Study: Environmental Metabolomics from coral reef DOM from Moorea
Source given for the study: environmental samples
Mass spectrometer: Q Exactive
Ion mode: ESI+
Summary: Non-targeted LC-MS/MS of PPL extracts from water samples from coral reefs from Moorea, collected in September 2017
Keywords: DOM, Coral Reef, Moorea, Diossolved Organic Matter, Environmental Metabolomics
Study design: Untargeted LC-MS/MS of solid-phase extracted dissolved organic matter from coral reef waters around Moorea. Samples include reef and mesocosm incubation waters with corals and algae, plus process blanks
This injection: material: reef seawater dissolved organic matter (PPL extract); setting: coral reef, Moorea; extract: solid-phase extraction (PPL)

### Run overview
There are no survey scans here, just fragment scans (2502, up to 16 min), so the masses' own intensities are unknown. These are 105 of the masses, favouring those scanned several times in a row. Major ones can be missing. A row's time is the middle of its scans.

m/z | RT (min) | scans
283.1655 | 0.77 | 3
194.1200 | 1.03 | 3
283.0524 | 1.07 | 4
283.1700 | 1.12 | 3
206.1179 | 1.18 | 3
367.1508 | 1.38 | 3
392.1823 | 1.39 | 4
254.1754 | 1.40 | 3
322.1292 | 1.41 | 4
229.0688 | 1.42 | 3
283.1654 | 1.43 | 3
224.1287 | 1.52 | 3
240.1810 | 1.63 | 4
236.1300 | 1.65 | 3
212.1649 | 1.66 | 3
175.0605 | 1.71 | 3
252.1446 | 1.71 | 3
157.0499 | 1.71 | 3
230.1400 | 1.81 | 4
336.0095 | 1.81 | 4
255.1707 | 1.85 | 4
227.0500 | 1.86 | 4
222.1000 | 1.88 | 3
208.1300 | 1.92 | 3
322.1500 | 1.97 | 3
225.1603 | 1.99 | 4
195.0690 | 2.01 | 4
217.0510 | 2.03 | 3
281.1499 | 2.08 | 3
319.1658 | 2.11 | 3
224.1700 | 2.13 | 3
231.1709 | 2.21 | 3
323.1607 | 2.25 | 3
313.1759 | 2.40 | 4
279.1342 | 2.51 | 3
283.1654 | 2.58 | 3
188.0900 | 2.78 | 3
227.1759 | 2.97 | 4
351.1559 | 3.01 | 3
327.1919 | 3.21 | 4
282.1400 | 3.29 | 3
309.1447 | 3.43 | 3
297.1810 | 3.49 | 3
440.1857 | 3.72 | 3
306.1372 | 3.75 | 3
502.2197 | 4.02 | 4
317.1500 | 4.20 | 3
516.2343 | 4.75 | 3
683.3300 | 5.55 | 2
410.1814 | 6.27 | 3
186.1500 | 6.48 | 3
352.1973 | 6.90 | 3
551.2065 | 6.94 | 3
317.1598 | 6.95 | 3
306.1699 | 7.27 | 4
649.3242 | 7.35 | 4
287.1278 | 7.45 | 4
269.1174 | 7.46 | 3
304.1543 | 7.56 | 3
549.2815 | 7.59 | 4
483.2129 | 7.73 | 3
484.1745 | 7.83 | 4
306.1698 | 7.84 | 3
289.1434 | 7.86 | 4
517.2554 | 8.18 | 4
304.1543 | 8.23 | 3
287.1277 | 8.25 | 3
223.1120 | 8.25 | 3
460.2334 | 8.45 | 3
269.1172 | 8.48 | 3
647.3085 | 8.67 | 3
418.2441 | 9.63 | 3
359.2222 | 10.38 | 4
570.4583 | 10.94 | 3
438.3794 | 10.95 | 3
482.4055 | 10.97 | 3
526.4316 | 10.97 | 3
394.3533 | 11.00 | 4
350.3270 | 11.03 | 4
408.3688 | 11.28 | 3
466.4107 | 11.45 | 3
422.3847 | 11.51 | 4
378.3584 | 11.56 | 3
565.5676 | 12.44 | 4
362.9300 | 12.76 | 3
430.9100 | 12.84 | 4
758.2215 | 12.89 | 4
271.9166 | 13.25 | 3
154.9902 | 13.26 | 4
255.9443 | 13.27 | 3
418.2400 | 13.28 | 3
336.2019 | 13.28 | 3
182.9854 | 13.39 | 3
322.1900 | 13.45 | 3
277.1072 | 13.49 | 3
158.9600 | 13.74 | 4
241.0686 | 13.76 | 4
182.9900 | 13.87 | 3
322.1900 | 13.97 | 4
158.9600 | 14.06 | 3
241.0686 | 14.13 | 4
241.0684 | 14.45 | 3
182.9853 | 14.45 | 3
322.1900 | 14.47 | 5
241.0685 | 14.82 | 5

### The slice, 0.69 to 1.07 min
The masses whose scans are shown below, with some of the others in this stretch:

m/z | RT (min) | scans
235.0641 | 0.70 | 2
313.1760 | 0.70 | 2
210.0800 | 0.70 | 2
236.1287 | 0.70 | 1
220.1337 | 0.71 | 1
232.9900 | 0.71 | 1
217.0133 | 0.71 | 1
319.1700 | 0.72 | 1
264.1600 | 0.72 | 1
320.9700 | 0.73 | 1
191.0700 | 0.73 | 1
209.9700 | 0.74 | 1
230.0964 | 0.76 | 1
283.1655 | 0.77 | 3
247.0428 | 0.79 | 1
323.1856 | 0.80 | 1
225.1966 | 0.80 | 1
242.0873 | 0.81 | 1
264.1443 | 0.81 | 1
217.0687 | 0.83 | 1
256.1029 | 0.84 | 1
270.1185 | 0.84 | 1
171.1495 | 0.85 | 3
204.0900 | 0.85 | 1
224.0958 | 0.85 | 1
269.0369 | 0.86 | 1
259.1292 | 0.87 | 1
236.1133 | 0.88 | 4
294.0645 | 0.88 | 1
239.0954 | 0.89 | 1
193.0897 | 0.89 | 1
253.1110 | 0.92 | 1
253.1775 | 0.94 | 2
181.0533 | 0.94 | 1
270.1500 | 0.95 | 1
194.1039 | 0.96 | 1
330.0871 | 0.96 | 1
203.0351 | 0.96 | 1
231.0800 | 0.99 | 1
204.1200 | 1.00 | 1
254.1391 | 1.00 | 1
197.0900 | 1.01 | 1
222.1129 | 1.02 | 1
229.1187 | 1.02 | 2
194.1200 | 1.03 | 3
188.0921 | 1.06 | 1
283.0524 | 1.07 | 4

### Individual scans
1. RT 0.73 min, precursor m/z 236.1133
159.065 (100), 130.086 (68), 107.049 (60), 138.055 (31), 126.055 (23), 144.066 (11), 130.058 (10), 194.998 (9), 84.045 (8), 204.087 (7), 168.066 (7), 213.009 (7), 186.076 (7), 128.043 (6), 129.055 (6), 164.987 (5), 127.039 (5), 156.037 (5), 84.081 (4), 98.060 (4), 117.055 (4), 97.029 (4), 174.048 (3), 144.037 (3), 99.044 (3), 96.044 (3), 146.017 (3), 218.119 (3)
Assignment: The ion is C9H18NO6+. Confidence 0.99.
Peak formulas, by exact mass: m/z 107.049 C7H7O+ | m/z 127.039 C6H7O3+ | m/z 129.055 C6H9O3+ | m/z 159.065 C7H11O4+ (loss of C2H7NO2) | m/z 168.066 C8H10NO3+ | m/z 186.076 C8H12NO4+ | m/z 204.087 C8H14NO5+ (loss of CH4O)

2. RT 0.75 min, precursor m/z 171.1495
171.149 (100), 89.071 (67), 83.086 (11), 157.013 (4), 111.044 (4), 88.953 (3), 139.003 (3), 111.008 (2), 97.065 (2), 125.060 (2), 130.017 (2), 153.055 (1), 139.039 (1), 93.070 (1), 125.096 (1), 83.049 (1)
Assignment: C9H19N2O+; most likely C9H18N2O as [M+H]+. No structure assigned. Confidence 0.95.
Peak formulas, by exact mass: m/z 83.086 C6H11+ (loss of C3H8N2O) | m/z 89.071 C3H9N2O+ (loss of C6H10) | m/z 171.149 precursor

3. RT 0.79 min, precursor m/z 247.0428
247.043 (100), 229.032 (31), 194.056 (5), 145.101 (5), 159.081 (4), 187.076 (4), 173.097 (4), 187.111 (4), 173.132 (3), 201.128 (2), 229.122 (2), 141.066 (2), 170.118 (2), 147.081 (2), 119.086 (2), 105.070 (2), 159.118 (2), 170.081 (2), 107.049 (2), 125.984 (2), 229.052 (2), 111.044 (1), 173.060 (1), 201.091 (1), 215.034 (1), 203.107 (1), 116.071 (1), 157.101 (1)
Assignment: C7H12NaO8+; most likely C7H12O8 as [M+Na]+. No structure assigned. This ion alone may not settle the call. Confidence 0.93.
Peak formulas, by exact mass: m/z 111.044 C6H7O2+ | m/z 229.032 C7H10NaO7+ (loss of H2O) | m/z 247.043 precursor

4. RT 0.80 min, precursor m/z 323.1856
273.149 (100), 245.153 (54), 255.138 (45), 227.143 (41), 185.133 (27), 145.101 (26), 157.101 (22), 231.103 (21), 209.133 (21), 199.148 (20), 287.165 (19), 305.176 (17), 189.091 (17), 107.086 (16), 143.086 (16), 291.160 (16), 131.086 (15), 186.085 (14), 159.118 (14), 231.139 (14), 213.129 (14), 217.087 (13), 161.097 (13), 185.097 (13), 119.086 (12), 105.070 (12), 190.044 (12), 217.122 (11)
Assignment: C18H27O5+; most likely C18H26O5 as [M+H]+. No structure assigned. Confidence 0.89.
Peak formulas, by exact mass: m/z 105.070 C8H9+ | m/z 107.086 C8H11+ | m/z 119.086 C9H11+ | m/z 131.086 C10H11+ | m/z 143.086 C11H11+ | m/z 145.101 C11H13+ | m/z 157.101 C12H13+ | m/z 161.097 C11H13O+ | m/z 185.133 C14H17+ | m/z 189.091 C12H13O2+ | m/z 199.148 C15H19+ | m/z 209.133 C16H17+ | m/z 227.143 C16H19O+ | m/z 231.139 C15H19O2+ (loss of C3H8O3) | m/z 245.153 C16H21O2+ (loss of C2H6O3) | m/z 255.138 C17H19O2+ | m/z 273.149 C17H21O3+ | m/z 287.165 C18H23O3+ (loss of 2 H2O) | m/z 291.160 C17H23O4+ (loss of CH4O) | m/z 305.176 C18H25O4+ (loss of H2O)

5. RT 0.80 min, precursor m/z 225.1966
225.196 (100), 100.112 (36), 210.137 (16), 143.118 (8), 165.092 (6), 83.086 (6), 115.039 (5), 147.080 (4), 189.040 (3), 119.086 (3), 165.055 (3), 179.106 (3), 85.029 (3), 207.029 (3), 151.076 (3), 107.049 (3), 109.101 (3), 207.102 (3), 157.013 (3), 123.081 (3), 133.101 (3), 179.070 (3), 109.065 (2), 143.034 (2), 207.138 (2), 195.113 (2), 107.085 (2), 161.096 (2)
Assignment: [M+H]+ of C13H24N2O; a weak lead is Dicyclohexylurea, O=C(NC1CCCCC1)NC1CCCCC1 or something close to it. A better scan would help confirm this. Confidence 0.63.
Ranked candidates for C13H24N2O [M+H]+: Dicyclohexylurea, O=C(NC1CCCCC1)NC1CCCCC1, p=0.17 | none of these, p=0.83
Peak formulas, by exact mass: m/z 83.086 C6H11+ | m/z 100.112 C6H14N+ | m/z 107.049 C7H7O+ | m/z 107.085 C8H11+ | m/z 109.065 C7H9O+ | m/z 109.101 C8H13+ | m/z 119.086 C9H11+ | m/z 123.081 C8H11O+ | m/z 133.101 C10H13+ | m/z 143.118 C7H15N2O+ (loss of C6H10) | m/z 225.196 precursor

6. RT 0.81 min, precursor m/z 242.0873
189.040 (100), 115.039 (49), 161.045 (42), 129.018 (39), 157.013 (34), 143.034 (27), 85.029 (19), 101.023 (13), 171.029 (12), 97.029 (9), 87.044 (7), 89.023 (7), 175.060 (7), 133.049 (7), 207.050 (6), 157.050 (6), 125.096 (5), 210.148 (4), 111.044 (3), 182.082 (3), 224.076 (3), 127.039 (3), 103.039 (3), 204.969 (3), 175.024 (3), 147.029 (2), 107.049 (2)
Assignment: Comes out with scan 3, and the two masses fit one molecule, C7H12O8, as [M+Na]+ there and [M+NH4]+ here. That would make the ion C7H16NO8+.
Ranked candidates for C7H12O8 [M+NH4]+: 2,3,5-trihydroxy-4-methoxyhexanedioic acid, COC(C(O)C(=O)O)C(O)C(O)C(=O)O, p=0.07 | 3,4,5,6-tetrahydroxy-4-methoxyoxane-2-carboxylic acid, COC1(O)C(O)C(O)OC(C(=O)O)C1O, p=0.04 | 3,4,5,6-tetrahydroxy-3-methoxyoxane-2-carboxylic acid, COC1(O)C(C(=O)O)OC(O)C(O)C1O, p=0.04 | 2,3,4-trihydroxy-5-methoxyhexanedioic acid, COC(C(=O)O)C(O)C(O)C(O)C(=O)O (in silico), p=0.03 | none of these, p=0.82
Peak formulas, by exact mass: m/z 85.029 C4H5O2+ | m/z 87.044 C4H7O2+ | m/z 89.023 C3H5O3+ | m/z 97.029 C5H5O2+ | m/z 101.023 C4H5O3+ | m/z 115.039 C5H7O3+ | m/z 129.018 C5H5O4+ | m/z 133.049 C5H9O4+ | m/z 143.034 C6H7O4+ | m/z 157.013 C6H5O5+ | m/z 161.045 C6H9O5+ | m/z 171.029 C7H7O5+ | m/z 189.040 C7H9O6+ (loss of 2 H2O + NH3) | m/z 207.050 C7H11O7+ (loss of H2O + NH3)

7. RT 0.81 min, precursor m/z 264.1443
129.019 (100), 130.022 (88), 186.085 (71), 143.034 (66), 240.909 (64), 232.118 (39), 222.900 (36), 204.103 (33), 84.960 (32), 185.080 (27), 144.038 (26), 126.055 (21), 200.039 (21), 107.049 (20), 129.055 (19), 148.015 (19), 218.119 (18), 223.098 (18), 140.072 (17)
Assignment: The ion is C11H22NO6+. A better scan would help confirm this.

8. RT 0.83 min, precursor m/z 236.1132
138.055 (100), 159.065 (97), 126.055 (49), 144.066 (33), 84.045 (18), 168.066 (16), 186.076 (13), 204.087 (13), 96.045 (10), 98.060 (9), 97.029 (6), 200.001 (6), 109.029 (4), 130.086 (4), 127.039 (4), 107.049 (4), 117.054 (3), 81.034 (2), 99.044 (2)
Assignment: The ion is C9H18NO6+. Confidence 0.99.
Peak formulas, by exact mass: m/z 97.029 C5H5O2+ | m/z 109.029 C6H5O2+ | m/z 159.065 C7H11O4+ (loss of C2H7NO2) | m/z 168.066 C8H10NO3+ | m/z 186.076 C8H12NO4+ | m/z 204.087 C8H14NO5+ (loss of CH4O)

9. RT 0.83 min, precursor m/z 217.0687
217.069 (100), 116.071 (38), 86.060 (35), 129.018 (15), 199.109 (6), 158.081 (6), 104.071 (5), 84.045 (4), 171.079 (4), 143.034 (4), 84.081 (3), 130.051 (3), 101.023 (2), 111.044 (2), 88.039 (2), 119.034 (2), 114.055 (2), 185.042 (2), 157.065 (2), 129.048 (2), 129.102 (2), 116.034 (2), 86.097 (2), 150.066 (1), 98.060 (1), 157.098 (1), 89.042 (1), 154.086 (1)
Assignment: Ion formula probably C7H14NaO6+. A better scan would help confirm this.

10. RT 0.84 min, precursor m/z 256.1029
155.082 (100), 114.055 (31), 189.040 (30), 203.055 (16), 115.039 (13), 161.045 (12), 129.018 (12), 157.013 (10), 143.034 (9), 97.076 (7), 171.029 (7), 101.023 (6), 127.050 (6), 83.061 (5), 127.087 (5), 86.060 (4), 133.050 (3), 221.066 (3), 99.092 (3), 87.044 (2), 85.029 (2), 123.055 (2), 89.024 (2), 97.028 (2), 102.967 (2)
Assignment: By mass alone: 155.082 C7H11N2O2+, 127.050 C5H7N2O2+, 97.076 C5H9N2+, 83.061 C4H7N2+. No confident formula. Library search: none.

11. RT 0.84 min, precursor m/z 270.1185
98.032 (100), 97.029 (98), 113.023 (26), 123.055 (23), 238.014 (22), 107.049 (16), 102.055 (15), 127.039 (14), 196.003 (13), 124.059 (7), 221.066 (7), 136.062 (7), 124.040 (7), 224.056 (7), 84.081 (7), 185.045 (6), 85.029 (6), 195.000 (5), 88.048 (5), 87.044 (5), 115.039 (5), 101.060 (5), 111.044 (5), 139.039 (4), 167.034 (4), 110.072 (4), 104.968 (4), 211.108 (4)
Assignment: By mass alone: 136.062 C5H6N5+, 123.055 C6H7N2O+, 102.055 C4H8NO2+, 87.044 C4H7O2+. No confident formula. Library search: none.

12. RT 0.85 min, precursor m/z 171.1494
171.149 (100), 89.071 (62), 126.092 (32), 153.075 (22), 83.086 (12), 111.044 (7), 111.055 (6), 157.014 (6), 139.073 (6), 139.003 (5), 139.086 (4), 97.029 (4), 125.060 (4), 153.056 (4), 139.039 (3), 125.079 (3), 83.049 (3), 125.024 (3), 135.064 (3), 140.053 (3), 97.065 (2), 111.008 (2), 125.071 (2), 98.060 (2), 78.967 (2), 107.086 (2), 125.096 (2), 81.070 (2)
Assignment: C9H19N2O+; most likely C9H18N2O as [M+H]+. No structure assigned. Confidence 0.81.
Peak formulas, by exact mass: m/z 83.049 C5H7O+ (loss of C4H12N2) | m/z 83.086 C6H11+ (loss of C3H8N2O) | m/z 89.071 C3H9N2O+ (loss of C6H10) | m/z 126.092 C7H12NO+ (loss of C2H7N) | m/z 171.149 precursor

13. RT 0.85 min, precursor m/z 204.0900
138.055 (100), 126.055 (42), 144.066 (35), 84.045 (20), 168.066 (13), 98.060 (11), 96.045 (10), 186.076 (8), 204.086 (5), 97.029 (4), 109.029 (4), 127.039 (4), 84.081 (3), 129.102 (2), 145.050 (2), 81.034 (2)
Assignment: By mass alone: 138.055 C7H8NO2+, 98.060 C5H8NO+, 96.045 C5H6NO+, 84.045 C4H6NO+. Possible markers: 84.045 (glutamate or glutamine fragment). No confident formula. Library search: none.

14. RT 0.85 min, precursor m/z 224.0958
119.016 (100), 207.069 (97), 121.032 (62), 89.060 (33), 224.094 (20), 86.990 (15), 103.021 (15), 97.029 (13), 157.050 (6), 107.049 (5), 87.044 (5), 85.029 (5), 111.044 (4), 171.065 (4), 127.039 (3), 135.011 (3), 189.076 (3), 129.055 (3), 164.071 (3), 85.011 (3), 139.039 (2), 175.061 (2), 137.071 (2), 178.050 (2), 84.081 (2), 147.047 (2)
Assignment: Losses from the precursor: NH3 to 207.069. Tentative formulas, best first: C8H18NO4S+, score 0.64. If C8H18NO4S+: assigned product ions: 207.069 C8H15O4S+, 121.032 C4H9O2S+, 119.016 C4H7O2S+, 107.049 C7H7O+, 103.021 C4H7OS+, 97.029 C5H5O2+, 89.060 C4H9O2+, 87.044 C4H7O2+, 86.990 C3H3OS+, 85.029 C4H5O2+. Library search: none.

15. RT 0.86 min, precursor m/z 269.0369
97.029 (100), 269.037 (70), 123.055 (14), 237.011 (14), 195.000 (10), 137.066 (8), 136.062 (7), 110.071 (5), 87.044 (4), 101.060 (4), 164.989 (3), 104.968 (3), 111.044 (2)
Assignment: Losses from the precursor: CH4O to 237.011. Tentative formulas, best first: C16H10ClO2+, score 0.14. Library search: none.

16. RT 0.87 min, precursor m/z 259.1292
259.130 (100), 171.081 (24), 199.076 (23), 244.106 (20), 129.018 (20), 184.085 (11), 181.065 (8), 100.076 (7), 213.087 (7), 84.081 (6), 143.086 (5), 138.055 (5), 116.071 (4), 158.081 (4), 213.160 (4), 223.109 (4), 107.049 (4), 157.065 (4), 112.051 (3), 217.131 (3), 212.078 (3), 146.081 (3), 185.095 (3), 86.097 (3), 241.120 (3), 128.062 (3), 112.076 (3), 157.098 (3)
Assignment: C11H19N2O5+; most likely C11H18N2O5 as [M+H]+. No structure assigned. A better scan would help confirm this. Confidence 0.93.
Ranked candidates for C11H18N2O5 [M+H]+: aplysiapalythine C, CN=C1CC(O)(CO)CC(NCC(=O)O)=C1OC, p=0.26 | COC1=C(NC=C(O)CO)CC(O)(CO)CC1=N (in silico), p=0.06 | none of these, p=0.68
Peak formulas, by exact mass: m/z 84.081 C5H10N+ | m/z 86.097 C5H12N+ | m/z 100.076 C5H10NO+ | m/z 107.049 C7H7O+ | m/z 112.076 C6H10NO+ | m/z 116.071 C5H10NO2+ | m/z 128.062 C10H8+• | m/z 129.018 C5H5O4+ | m/z 138.055 C7H8NO2+ | m/z 146.081 C6H12NO3+ | m/z 157.098 C7H13N2O2+ | m/z 158.081 C7H12NO3+ | m/z 184.085 C8H12N2O3+• | m/z 213.087 C9H13N2O4+ (loss of C2H6O) | m/z 244.106 C10H16N2O5+• | m/z 259.130 precursor

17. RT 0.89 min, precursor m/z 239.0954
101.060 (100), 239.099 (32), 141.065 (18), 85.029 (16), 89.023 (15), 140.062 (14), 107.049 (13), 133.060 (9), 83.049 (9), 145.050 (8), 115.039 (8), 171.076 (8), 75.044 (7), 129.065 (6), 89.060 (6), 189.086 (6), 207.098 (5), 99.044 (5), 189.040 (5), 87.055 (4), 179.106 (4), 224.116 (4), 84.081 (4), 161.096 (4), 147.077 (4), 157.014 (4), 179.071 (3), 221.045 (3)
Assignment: By mass alone: 107.049 C7H7O+, 101.060 C5H9O2+, 89.060 C4H9O2+, 89.023 C3H5O3+, 83.049 C5H7O+, 75.044 C3H7O2+. No confident formula. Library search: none.

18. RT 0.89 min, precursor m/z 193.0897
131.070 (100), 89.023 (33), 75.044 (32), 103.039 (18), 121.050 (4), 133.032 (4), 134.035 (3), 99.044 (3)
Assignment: C8H17O3S+; most likely C8H17O3S as [M]+. No structure assigned. Confidence 0.74.
Ranked candidates for C8H17O3S [M]+: COC(=O)C(O)CCC[S+](C)C (in silico), p=0.12 | COC(=O)C(CC[S+](C)C)OC (in silico), p=0.03 | none of these, p=0.85
Peak formulas, by exact mass: m/z 75.044 C3H7O2+ | m/z 89.023 C3H5O3+ | m/z 103.039 C4H7O3+ (loss of C4H10S) | m/z 131.070 C6H11O3+ (loss of C2H6S)

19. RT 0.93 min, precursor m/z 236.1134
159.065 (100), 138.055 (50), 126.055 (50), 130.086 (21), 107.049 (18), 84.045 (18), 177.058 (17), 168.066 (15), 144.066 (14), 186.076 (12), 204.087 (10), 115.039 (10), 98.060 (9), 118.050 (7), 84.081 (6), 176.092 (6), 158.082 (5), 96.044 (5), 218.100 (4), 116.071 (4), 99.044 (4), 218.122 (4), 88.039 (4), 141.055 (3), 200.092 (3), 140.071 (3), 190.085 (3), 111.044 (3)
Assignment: C9H18NO6+; most likely C9H17NO6 as [M+H]+. No structure assigned. Confidence 0.88.
Peak formulas, by exact mass: m/z 84.045 C4H6NO+ | m/z 84.081 C5H10N+ | m/z 96.044 C5H6NO+ | m/z 98.060 C5H8NO+ | m/z 99.044 C5H7O2+ | m/z 107.049 C7H7O+ | m/z 115.039 C5H7O3+ | m/z 116.071 C5H10NO2+ | m/z 118.050 C4H8NO3+ | m/z 126.055 C6H8NO2+ | m/z 130.086 C6H12NO2+ | m/z 138.055 C7H8NO2+ | m/z 144.066 C6H10NO3+ (loss of C3H8O3) | m/z 158.082 C7H12NO3+ (loss of C2H6O3) | m/z 159.065 C7H11O4+ (loss of C2H7NO2) | m/z 168.066 C8H10NO3+ | m/z 176.092 C7H14NO4+ (loss of C2H4O2) | m/z 186.076 C8H12NO4+ | m/z 204.087 C8H14NO5+ (loss of CH4O)

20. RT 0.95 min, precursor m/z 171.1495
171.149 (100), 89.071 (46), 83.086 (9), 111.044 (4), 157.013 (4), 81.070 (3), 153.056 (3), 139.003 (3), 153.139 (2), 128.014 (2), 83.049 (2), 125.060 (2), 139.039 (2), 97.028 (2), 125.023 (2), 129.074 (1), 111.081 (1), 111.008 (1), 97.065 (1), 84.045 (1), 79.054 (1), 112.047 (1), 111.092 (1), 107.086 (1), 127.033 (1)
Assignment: C9H19N2O+; most likely C9H18N2O as [M+H]+. No structure assigned. Confidence 0.92.
Peak formulas, by exact mass: m/z 81.070 C6H9+ (loss of C3H10N2O) | m/z 83.086 C6H11+ (loss of C3H8N2O) | m/z 89.071 C3H9N2O+ (loss of C6H10) | m/z 153.139 C9H17N2+ (loss of H2O) | m/z 171.149 precursor

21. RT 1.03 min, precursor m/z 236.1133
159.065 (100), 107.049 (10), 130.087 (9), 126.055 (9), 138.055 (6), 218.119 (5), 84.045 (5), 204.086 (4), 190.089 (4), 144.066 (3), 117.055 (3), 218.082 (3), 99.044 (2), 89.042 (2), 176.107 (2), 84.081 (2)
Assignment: The ion is C9H18NO6+. Confidence 0.99.
Peak formulas, by exact mass: m/z 107.049 C7H7O+ | m/z 159.065 C7H11O4+ (loss of C2H7NO2)

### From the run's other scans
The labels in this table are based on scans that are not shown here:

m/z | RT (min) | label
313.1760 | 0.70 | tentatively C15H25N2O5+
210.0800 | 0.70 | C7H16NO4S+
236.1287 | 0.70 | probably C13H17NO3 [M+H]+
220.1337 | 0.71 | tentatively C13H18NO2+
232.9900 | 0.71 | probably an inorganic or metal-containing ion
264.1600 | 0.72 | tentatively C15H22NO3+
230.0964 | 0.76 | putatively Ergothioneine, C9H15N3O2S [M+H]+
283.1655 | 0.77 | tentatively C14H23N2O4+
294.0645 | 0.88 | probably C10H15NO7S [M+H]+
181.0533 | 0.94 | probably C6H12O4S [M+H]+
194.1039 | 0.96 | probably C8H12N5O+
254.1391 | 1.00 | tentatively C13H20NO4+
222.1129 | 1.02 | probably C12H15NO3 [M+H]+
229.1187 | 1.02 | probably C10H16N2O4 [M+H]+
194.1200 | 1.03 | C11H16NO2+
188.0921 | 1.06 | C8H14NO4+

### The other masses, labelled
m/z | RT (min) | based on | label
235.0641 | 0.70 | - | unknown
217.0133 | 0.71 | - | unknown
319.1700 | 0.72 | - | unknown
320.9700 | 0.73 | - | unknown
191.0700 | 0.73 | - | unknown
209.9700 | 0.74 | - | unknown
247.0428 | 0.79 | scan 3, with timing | probably [M+Na]+ of the molecule that gives 242.0873 (C7H12O8)
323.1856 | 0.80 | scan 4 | probably C18H26O5 [M+H]+
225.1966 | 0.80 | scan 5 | tentatively Dicyclohexylurea or an isomer, C13H24N2O [M+H]+, usually a lab contaminant
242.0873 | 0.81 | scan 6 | probably C7H12O8 [M+NH4]+
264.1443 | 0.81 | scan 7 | probably C11H22NO6+
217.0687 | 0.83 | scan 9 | tentatively C7H14NaO6+
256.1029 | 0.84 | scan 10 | unknown
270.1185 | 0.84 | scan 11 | unknown
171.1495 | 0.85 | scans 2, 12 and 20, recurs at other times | probably C9H18N2O [M+H]+ (perhaps background, or a peak's tail)
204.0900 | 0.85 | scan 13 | unknown
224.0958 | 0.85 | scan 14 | unknown
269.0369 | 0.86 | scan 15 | unknown
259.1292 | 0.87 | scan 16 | probably C11H18N2O5 [M+H]+
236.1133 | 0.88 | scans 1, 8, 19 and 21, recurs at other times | probably C9H17NO6 [M+H]+ (perhaps background, or a peak's tail)
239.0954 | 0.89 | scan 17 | unknown
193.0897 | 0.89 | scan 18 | probably C8H17O3S [M]+
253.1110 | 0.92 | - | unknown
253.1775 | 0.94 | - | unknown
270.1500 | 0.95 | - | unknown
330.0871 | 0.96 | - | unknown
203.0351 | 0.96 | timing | probably [M+Na]+ of the molecule that gives 181.0533 (C6H12O4S)
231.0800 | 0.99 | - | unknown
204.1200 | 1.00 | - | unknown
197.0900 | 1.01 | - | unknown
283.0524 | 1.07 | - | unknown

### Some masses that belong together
- At 0.81 min, 2 masses probably come from one molecule, C7H12O8: 242.0873 [M+NH4]+ and 247.0428 [M+Na]+.
- At 0.94 min, 2 masses probably come from one molecule, C6H12O4S: 181.0533 [M+H]+ and 203.0351 [M+Na]+.